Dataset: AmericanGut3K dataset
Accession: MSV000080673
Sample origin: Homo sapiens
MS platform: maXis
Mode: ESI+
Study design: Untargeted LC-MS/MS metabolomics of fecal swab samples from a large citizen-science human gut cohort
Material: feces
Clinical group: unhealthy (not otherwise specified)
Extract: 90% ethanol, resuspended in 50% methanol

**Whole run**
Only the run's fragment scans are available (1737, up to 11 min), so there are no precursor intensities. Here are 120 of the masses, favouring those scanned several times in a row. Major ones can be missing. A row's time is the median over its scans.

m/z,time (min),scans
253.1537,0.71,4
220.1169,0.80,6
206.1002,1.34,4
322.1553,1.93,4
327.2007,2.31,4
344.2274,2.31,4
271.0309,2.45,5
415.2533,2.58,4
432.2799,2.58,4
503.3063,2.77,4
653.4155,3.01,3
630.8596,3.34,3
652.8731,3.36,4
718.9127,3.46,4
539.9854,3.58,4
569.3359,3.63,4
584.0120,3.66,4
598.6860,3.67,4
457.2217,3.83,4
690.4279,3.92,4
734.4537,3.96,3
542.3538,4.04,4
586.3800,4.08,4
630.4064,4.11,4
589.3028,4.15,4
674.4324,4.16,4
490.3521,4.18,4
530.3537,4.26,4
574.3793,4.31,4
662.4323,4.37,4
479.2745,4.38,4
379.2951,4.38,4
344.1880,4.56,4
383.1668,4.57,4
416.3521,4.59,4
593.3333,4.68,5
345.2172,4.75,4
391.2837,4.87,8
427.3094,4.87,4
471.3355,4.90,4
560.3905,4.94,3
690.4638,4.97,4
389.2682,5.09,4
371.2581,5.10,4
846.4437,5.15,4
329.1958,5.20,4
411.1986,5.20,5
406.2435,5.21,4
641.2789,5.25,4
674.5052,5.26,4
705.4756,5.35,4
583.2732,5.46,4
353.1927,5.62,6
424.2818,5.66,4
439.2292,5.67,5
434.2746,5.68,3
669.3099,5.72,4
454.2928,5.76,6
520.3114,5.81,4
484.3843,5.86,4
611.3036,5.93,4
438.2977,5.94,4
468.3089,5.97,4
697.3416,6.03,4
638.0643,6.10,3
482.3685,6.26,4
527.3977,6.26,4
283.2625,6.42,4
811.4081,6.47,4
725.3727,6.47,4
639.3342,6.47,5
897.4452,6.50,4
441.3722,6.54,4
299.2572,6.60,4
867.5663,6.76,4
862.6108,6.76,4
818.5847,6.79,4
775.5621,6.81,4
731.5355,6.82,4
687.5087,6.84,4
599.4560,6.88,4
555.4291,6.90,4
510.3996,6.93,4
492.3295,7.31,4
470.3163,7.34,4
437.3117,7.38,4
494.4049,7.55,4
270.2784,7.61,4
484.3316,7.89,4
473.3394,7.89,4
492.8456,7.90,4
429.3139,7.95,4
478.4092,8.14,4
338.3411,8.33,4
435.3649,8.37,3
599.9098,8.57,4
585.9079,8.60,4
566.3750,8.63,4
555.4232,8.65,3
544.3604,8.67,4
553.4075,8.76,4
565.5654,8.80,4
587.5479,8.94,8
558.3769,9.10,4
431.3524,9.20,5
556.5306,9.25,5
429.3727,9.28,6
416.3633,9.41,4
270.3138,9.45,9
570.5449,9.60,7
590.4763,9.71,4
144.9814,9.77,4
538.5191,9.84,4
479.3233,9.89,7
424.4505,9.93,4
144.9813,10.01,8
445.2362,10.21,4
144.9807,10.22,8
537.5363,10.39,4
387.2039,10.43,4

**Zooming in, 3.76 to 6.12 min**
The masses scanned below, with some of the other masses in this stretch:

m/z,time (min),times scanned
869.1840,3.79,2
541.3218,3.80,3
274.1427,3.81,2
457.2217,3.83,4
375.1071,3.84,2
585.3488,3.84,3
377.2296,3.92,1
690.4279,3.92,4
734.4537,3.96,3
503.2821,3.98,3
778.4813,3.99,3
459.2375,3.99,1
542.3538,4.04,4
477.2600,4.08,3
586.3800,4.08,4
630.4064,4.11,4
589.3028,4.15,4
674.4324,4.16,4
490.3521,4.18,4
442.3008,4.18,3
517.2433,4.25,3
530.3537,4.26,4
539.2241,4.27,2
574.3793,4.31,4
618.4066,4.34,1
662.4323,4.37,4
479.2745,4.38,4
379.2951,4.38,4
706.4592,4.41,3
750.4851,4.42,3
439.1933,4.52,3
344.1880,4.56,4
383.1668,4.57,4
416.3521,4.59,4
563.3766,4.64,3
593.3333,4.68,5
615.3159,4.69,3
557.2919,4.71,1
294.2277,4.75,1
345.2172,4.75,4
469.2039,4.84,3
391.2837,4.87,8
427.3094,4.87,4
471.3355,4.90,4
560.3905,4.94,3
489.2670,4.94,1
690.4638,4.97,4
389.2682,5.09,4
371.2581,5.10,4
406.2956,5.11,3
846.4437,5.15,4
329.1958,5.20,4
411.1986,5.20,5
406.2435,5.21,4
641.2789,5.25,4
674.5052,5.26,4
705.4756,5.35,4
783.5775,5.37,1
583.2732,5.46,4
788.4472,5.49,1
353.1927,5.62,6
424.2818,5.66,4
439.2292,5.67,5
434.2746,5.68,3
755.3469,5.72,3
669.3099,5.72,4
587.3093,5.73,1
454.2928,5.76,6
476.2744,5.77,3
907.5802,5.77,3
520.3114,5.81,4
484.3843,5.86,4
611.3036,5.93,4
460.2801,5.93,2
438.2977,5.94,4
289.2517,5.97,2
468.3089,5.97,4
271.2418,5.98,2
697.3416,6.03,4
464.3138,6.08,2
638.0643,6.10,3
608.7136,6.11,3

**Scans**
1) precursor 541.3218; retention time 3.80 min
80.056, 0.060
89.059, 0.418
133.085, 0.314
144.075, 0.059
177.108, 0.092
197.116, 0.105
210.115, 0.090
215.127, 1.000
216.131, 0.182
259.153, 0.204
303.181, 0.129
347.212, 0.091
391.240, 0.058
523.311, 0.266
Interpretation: Ion formula probably C25H49O12+. Estimated probability 0.71.
Candidates for C25H48O12 [M+H]+, with the chance of each: O=C(O)CCCCCCCC(=O)OCCOCCOCCOCCOCCOCCOCCOCCO (in silico) (0.17) | not listed (0.83)
Assigned peaks: 523.311 C25H47O11+ (loss of H2O) | 303.181 C15H27O6+ | 259.153 C13H23O5+ | 215.127 C11H19O4+ | 197.116 C11H17O3+ | 133.085 C6H13O3+ | 89.059 C4H9O2+

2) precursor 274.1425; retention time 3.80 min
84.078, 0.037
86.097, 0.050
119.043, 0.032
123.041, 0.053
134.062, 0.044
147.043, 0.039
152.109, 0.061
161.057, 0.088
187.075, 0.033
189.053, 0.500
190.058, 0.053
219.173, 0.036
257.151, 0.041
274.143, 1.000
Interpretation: Ion C16H20NO3+, likely [M+H]+ of C16H19NO3; structure open. This scan alone may not settle the call. Estimated probability 0.76.
Candidates for C16H19NO3 [M+H]+, with the chance of each: O=C(C=CC=Cc1ccc(O)c(O)c1)N1CCCCC1 (0.16) | not listed (0.84)
Assigned peaks: 274.143 precursor | 189.053 C11H9O3+ (loss of C5H11N) | 187.075 C12H11O2+ (loss of C4H9NO) | 147.043 C9H7O2+ | 86.097 C5H12N+

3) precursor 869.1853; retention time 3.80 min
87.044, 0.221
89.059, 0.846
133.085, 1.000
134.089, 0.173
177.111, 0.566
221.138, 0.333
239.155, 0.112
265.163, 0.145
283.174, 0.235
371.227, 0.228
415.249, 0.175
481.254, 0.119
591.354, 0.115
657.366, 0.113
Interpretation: Small ions: 89.059 C4H9O2+, 87.044 C4H7O2+. Often a marker: 89.059 (polyethylene glycol unit); isomers are possible. No formula scored well. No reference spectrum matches.

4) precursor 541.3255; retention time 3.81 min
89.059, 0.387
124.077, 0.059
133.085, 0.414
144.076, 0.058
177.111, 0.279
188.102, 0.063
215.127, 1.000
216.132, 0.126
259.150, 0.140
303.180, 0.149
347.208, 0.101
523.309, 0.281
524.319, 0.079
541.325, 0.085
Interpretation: Ion formula probably C25H49O12+. This scan alone may not settle the call. Estimated probability 0.66.
Candidates for C25H48O12 [M+H]+, with the chance of each: O=C(O)CCCCCCCC(=O)OCCOCCOCCOCCOCCOCCOCCOCCO (in silico) (0.12) | not listed (0.88)
Assigned peaks: 541.325 precursor | 523.309 C25H47O11+ (loss of H2O) | 303.180 C15H27O6+ | 215.127 C11H19O4+ | 177.111 C8H17O4+ | 133.085 C6H13O3+ | 89.059 C4H9O2+

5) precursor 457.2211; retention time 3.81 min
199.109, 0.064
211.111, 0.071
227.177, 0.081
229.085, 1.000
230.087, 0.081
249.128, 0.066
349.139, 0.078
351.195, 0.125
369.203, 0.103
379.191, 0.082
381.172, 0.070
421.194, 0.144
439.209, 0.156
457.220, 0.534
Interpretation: Ion formula probably C26H33O7+. Estimated probability 0.59.
Assigned peaks: 457.220 precursor | 439.209 C26H31O6+ (loss of H2O) | 379.191 C24H27O4+ (loss of C2H6O3) | 369.203 C23H29O4+ (loss of C3H4O3) | 351.195 C23H27O3+ | 249.128 C18H17O+ | 229.085 C14H13O3+ | 227.177 C17H23+ | 211.111 C15H15O+

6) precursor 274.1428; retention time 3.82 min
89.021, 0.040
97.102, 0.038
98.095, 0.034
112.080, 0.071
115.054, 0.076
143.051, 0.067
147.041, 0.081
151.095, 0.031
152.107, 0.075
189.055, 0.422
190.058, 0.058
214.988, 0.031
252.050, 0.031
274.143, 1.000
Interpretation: Ion C16H20NO3+, likely [M+H]+ of C16H19NO3; structure open. This scan alone may not settle the call. Estimated probability 0.75.
Candidates for C16H19NO3 [M+H]+, with the chance of each: O=C(C=CC=Cc1ccc(O)c(O)c1)N1CCCCC1 (0.13) | not listed (0.87)
Assigned peaks: 274.143 precursor | 189.055 C11H9O3+ (loss of C5H11N) | 152.107 C9H14NO+ | 115.054 C9H7+

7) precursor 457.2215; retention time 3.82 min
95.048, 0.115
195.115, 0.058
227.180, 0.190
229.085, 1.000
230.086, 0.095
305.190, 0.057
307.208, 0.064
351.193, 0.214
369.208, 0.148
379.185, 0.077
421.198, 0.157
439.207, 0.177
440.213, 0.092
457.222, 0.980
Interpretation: Ion formula probably C26H33O7+. Estimated probability 0.83.
Assigned peaks: 457.222 precursor | 421.198 C26H29O5+ (loss of 2 H2O) | 369.208 C23H29O4+ (loss of C3H4O3) | 351.193 C23H27O3+ | 305.190 C22H25O+ | 229.085 C14H13O3+ | 227.180 C17H23+ | 95.048 C6H7O+

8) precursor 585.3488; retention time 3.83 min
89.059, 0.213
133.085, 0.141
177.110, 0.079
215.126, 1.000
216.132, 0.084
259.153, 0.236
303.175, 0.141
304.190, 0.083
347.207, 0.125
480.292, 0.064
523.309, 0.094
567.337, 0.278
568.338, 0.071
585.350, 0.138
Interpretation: Ion C27H53O13+, likely [M+H]+ of C27H52O13; structure open. Estimated probability 0.91.
Candidates for C27H52O13 [M+H]+, with the chance of each: O=C(O)CCCCCCCC(=O)OCCOCCOCCOCCOCCOCCOCCOCCOCCO (in silico) (0.17) | O=C(CCCCCCCC(=O)OCCOCCOCCOCCOCCO)OCCOCCOCCOCCO (in silico) (0.04) | not listed (0.79)
Assigned peaks: 585.350 precursor | 567.337 C27H51O12+ (loss of H2O) | 523.309 C25H47O11+ (loss of C2H6O2) | 347.207 C17H31O7+ | 303.175 C22H23O+ | 259.153 C13H23O5+ | 133.085 C6H13O3+ | 89.059 C4H9O2+

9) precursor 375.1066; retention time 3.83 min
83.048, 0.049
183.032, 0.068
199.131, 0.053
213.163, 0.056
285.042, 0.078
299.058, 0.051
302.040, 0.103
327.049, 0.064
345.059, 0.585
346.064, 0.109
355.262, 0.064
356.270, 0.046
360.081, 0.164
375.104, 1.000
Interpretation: Ion C19H19O8+, likely [M+H]+ of C19H18O8; structure open. Estimated probability 0.80. Likely class: Flavonoids.
Candidates for C19H18O8 [M+H]+, with the chance of each: COc1c(OC)c(OC)c2c(=O)cc(-c3ccc(O)c(O)c3)oc2c1OC (0.20) | not listed (0.80)
Assigned peaks: 375.104 precursor | 360.081 C18H16O8+• | 345.059 C17H13O8+ (loss of C2H6) | 327.049 C17H11O7+ | 302.040 C15H10O7+•

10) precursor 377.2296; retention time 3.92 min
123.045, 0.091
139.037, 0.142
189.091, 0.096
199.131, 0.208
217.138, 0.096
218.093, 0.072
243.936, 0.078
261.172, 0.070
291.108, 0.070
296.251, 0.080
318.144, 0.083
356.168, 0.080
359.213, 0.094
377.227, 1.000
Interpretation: Ion formula probably C20H34NaO5+.

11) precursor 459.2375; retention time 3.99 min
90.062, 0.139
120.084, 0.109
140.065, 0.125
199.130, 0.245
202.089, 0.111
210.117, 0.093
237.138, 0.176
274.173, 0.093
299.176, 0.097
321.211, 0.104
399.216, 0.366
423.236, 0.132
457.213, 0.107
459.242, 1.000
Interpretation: Losses from the precursor: C2H4O2 to 399.216. No formula scored well. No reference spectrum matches.

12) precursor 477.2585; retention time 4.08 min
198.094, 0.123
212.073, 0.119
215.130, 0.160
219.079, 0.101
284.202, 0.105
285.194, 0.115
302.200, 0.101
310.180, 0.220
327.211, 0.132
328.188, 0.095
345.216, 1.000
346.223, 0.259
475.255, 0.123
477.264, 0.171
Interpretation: Losses from the precursor: C5H8O4 to 345.216. No formula scored well. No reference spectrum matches.

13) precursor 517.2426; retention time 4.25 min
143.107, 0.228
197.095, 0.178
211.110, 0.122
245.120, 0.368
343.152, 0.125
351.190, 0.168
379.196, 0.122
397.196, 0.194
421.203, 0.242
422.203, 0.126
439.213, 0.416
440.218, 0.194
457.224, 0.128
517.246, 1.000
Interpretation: Composition C28H37O9+; not identified further.

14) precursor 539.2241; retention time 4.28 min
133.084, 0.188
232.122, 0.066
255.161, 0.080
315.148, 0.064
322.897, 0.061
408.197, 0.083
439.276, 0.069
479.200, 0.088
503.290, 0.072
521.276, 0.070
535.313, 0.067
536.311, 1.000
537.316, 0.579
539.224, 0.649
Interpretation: Ion formula probably C28H36NaO9+. This scan alone may not settle the call. Much of the strong signal is not assigned to this ion.

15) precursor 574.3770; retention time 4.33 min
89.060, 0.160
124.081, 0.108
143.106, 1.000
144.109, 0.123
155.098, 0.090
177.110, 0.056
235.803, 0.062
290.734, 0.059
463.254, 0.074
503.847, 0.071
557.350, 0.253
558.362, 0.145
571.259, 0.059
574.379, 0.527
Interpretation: Composition C26H56NO12+; not identified further. This scan alone may not settle the call. Estimated probability 0.94.
Assigned peaks: 574.379 precursor | 557.350 C26H53O12+ (loss of NH3) | 143.106 C8H15O2+ | 89.060 C4H9O2+

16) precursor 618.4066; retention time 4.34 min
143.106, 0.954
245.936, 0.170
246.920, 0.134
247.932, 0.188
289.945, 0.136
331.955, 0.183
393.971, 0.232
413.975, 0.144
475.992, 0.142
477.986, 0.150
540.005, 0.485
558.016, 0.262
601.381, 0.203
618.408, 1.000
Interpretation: Ion C28H60NO13+, likely [M+NH4]+ of C28H56O13; structure open.

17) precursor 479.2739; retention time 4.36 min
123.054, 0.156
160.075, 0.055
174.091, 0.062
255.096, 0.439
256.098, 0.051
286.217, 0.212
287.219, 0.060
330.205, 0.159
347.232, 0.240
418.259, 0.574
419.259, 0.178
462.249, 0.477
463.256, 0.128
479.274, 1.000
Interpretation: Ion formula probably C25H39N2O7+. Estimated probability 0.71.
Assigned peaks: 479.274 precursor | 463.256 C25H37NO7+• | 462.249 C25H36NO7+ (loss of NH3) | 418.259 C24H36NO5+ (loss of CH3NO2) | 347.232 C20H31N2O3+ | 330.205 C20H28NO3+ | 286.217 C19H28NO+ | 255.096 C11H15N2O5+ | 174.091 C11H12NO+ | 160.075 C10H10NO+ | 123.054 C6H7N2O+

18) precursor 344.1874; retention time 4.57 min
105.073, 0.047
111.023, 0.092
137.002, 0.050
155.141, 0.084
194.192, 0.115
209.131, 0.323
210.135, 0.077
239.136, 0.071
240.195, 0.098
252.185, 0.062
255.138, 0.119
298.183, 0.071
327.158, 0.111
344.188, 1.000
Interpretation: Ion C15H31NNaO4S+, likely [M+Na]+ of C15H31NO4S; structure open. Another ion of the same compound would help confirm this. Estimated probability 0.76.
Assigned peaks: 344.188 precursor | 327.158 C15H28NaO4S+ (loss of NH3) | 255.138 C12H24NaO2S+ (loss of C3H7NO2) | 240.195 C14H26NO2+ | 105.073 C5H13S+

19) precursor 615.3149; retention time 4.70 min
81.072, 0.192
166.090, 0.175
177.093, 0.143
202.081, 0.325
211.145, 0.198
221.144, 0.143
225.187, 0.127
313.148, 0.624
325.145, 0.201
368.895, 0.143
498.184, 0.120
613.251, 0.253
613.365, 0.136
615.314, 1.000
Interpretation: Composition C33H44N4NaO6+; not identified further. This scan alone may not settle the call.

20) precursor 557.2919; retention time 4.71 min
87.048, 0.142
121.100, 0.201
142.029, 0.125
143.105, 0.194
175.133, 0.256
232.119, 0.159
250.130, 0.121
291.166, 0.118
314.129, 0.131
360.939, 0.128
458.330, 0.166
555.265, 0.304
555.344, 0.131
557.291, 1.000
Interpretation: No formula scored well. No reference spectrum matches.

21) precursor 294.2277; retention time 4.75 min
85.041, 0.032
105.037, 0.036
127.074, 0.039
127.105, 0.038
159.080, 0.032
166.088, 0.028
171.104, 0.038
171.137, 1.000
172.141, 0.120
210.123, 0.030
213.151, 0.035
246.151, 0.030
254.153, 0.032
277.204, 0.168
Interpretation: Composition C14H32NO5+; not identified further. Much of the strong signal is not assigned to this ion.

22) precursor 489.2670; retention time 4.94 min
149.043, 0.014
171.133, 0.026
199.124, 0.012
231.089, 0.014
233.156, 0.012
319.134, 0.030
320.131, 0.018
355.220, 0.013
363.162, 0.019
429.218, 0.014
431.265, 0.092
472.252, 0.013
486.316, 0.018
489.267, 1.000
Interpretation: Ion formula probably C22H42NaO10+. This scan alone may not settle the call.

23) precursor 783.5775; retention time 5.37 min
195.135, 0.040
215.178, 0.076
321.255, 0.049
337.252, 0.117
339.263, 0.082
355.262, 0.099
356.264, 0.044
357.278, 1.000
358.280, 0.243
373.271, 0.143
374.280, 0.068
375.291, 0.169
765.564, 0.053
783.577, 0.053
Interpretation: [M+H]+ of C48H78O8; a weak lead is CC(CCC(=O)O)C1CCC2C3C(O)CC4CC(OC(=O)CCC(C)C5CCC6C7C(O)CC8CC(O)CCC8(C)C7CC(O)C56C)CCC4(C)C3CCC12C or something close to it. Estimated probability 0.51.
Candidates for C48H78O8 [M+H]+, with the chance of each: CC(CCC(=O)O)C1CCC2C3C(O)CC4CC(OC(=O)CCC(C)C5CCC6C7C(O)CC8CC(O)CCC8(C)C7CC(O)C56C)CCC4(C)C3CCC12C (0.38) | CC(CCC(=O)OC1CCC2(C)C(C1)CC(O)C1C2CC(O)C2(C)C(C(C)CCC(=O)O)CCC12)C1CCC2C3CCC4CC(O)CCC4(C)C3CC(O)C12C (0.10) | CC(CCC(=O)OC1CCC2(C)C(C1)CC(O)C1C2CC(O)C2(C)C(C(C)CCC(=O)O)CCC12)C1CCC2C3C(O)CC4CC(O)CCC4(C)C3CCC12C (0.07) | not listed (0.45)
Assigned peaks: 783.577 precursor | 765.564 C48H77O7+ (loss of H2O) | 375.291 C24H39O3+ | 373.271 C24H37O3+ | 357.278 C24H37O2+ | 355.262 C24H35O2+ | 337.252 C24H33O+ | 321.255 C24H33+ | 215.178 C16H23+

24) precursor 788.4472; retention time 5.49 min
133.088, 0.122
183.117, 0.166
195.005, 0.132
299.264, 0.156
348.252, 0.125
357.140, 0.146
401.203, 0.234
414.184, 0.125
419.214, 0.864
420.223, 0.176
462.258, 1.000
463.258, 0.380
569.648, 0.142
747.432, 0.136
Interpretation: No formula scored well. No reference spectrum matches.

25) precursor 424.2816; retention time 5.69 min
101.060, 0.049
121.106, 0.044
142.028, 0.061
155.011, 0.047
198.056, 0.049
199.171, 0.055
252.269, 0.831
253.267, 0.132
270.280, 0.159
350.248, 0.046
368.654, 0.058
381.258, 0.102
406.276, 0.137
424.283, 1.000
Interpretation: Likely the lipid LPE O-15:1 (C20H42NO6P, [M+H]+). Estimated probability 0.75.
Assigned peaks: 424.283 precursor | 270.280 C17H36NO+ | 252.269 C17H34N+ | 155.011 C3H8O5P+ | 101.060 C5H9O2+

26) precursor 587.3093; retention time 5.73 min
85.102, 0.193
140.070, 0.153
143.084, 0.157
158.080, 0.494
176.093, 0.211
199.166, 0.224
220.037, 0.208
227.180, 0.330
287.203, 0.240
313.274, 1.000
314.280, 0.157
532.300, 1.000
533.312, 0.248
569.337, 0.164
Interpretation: Ion formula probably C29H47O12+. This scan alone may not settle the call.

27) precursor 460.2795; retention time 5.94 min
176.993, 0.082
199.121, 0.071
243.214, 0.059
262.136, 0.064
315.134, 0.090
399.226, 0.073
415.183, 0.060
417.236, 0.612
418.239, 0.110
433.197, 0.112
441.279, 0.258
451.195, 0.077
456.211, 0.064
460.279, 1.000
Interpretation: Tentatively the lipid LPE O-16:1 (C21H44NO6P, [M+Na]+). Estimated probability 0.58.
Assigned peaks: 460.279 precursor | 417.236 C19H39NaO6P+ (loss of C2H5N) | 399.226 C19H37NaO5P+ (loss of C2H7NO) | 315.134 C13H25NaO5P+ | 176.993 C3H7NaO5P+

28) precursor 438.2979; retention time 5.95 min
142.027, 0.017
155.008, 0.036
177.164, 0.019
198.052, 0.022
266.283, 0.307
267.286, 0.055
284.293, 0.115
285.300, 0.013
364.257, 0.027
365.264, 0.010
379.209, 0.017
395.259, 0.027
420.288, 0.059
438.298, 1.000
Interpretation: Comes out with scan 27, and the two masses fit one molecule, C21H44NO6P, as [M+Na]+ there and [M+H]+ here. Tentative: LPE O-16:1 (C21H44NO6P, [M+H]+).
Assigned peaks: 438.298 precursor | 420.288 C21H43NO5P+ (loss of H2O) | 284.293 C18H38NO+ | 266.283 C18H36N+ | 198.052 C5H13NO5P+ | 142.027 C2H9NO4P+

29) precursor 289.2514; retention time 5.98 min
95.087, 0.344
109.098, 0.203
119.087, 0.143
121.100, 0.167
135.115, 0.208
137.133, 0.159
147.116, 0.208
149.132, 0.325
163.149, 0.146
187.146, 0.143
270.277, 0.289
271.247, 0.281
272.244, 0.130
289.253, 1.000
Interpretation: Composition C20H33O+; not identified further. This scan alone may not settle the call.

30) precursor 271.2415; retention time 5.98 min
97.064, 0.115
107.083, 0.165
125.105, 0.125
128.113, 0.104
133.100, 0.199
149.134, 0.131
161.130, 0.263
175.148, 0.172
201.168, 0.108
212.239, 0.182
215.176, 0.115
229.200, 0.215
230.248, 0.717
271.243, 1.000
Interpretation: Composition C20H31+; not identified further. Much of the strong signal is not assigned to this ion.

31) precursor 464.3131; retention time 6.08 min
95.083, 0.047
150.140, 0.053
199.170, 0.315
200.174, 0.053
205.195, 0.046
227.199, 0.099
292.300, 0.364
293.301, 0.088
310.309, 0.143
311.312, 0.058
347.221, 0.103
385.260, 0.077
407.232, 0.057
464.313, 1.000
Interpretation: Ion formula probably C23H47NO6P+. Estimated probability 0.80.
Assigned peaks: 464.313 precursor | 310.309 C20H40NO+ | 292.300 C20H38N+ | 227.199 C14H27O2+ | 205.195 C15H25+ | 199.170 C12H23O2+

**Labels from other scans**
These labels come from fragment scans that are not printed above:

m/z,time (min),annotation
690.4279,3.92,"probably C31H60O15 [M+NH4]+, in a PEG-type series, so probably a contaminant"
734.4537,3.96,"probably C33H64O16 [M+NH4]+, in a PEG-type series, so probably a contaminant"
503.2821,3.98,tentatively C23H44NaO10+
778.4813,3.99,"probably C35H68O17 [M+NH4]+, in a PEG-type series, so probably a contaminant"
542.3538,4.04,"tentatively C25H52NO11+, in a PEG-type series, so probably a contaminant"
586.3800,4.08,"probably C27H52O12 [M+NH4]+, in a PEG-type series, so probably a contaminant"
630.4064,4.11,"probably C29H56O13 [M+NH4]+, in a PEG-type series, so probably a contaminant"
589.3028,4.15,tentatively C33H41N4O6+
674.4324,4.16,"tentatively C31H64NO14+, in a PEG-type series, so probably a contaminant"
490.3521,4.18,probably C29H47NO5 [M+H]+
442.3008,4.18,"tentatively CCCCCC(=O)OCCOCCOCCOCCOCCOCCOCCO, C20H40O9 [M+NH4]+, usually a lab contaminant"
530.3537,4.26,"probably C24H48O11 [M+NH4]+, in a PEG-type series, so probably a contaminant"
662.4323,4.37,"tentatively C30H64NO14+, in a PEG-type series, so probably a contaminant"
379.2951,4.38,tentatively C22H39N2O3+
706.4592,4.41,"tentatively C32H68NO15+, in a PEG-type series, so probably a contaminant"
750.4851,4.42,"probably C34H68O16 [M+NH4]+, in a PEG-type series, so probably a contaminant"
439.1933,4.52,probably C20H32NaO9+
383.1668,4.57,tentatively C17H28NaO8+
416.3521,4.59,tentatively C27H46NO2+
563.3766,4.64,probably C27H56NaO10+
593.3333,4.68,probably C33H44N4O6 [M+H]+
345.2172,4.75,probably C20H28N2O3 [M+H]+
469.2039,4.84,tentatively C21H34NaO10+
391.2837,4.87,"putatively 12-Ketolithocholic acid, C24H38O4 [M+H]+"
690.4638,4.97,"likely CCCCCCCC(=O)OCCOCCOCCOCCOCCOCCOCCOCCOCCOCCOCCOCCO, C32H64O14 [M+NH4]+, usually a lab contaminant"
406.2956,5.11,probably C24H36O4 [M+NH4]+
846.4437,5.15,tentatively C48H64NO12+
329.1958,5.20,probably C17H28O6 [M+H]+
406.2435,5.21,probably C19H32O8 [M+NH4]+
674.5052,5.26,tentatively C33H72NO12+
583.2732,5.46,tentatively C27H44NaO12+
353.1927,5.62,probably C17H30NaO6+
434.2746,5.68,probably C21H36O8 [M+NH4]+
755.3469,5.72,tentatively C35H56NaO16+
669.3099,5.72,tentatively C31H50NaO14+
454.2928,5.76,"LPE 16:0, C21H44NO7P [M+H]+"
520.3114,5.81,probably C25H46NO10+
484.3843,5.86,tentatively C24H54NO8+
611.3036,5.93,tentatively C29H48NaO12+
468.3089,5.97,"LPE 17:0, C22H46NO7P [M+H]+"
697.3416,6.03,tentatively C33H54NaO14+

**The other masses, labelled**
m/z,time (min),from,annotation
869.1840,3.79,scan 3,not assigned
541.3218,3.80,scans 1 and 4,"tentatively C25H49O12+, in a PEG-type series, so probably a contaminant"
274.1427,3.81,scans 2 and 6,probably C16H19NO3 [M+H]+
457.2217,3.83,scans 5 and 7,tentatively C26H33O7+
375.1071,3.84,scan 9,probably C19H18O8 [M+H]+
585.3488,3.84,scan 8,"probably C27H52O13 [M+H]+, in a PEG-type series, so probably a contaminant"
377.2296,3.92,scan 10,tentatively C20H34NaO5+
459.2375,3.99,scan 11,not assigned
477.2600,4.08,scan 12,not assigned
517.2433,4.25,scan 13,probably C28H37O9+
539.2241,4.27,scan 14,tentatively C28H36NaO9+ (the spectrum may be mixed)
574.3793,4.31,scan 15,"probably C26H56NO12+, in a PEG-type series, so probably a contaminant"
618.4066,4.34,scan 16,"probably C28H56O13 [M+NH4]+, in a PEG-type series, so probably a contaminant"
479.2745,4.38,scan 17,tentatively C25H39N2O7+
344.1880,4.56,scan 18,probably C15H31NO4S [M+Na]+
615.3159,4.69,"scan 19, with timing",probably [M+Na]+ of the molecule that gives 593.3333 (C33H44N4O6)
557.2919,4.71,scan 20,not assigned
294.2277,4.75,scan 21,probably C14H32NO5+ (the spectrum may be mixed)
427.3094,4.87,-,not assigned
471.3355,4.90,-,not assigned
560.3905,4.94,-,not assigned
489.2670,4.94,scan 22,tentatively C22H42NaO10+
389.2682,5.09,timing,probably [M+H]+ of the molecule that gives 406.2956 (C24H36O4)
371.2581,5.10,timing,probably [M+H-H2O]+ of the molecule that gives 406.2956 (C24H36O4)
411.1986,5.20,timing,probably [M+Na]+ of the molecule that gives 406.2435 (C19H32O8)
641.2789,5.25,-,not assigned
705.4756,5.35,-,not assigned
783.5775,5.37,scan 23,"tentatively CC(CCC(=O)O)C1CCC2C3C(O)CC4CC(OC(=O)CCC(C)C5CCC6C7C(O)CC8CC(O)CCC8(C)C7CC(O)C56C)CCC4(C)C3CCC12C or an isomer, C48H78O8 [M+H]+"
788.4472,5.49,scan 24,not assigned
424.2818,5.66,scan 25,"likely LPE O-15:1, C20H42NO6P [M+H]+"
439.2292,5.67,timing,probably [M+Na]+ of the molecule that gives 434.2746 (C21H36O8)
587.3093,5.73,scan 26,tentatively C29H47O12+
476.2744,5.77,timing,probably [M+Na]+ of the molecule that gives 454.2928 (LPE 16:0)
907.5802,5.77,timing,probably [2M+H]+ of the molecule that gives 454.2928 (LPE 16:0)
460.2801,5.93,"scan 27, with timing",probably [M+Na]+ of the molecule that gives 438.2977 (tentatively LPE O-16:1 or an isomer)
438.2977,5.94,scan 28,"tentatively LPE O-16:1 or an isomer, C21H44NO6P [M+H]+"
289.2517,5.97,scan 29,probably C20H33O+
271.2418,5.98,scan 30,probably C20H31+ (the spectrum may be mixed)
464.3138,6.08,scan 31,tentatively C23H47NO6P+
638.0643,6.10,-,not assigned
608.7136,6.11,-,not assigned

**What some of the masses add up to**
- At 4.68 min, 2 masses probably come from one molecule, C33H44N4O6: 593.3333 [M+H]+ and 615.3159 [M+Na]+.
- At 5.11 min, 3 masses probably come from one molecule, C24H36O4: 406.2956 [M+NH4]+, 389.2682 [M+H]+ and 371.2581 [M+H-H2O]+.
- At 5.21 min, 2 masses probably come from one molecule, C19H32O8: 406.2435 [M+NH4]+ and 411.1986 [M+Na]+.
- At 5.68 min, 2 masses probably come from one molecule, C21H36O8: 434.2746 [M+NH4]+ and 439.2292 [M+Na]+.
- At 5.76 min, 3 masses probably come from one molecule, LPE 16:0 (C21H44NO7P): 454.2928 [M+H]+, 476.2744 [M+Na]+ and 907.5802 [2M+H]+.
- At 5.94 min, 2 masses probably come from one molecule, tentatively LPE O-16:1 or an isomer (C21H44NO6P): 438.2977 [M+H]+ and 460.2801 [M+Na]+.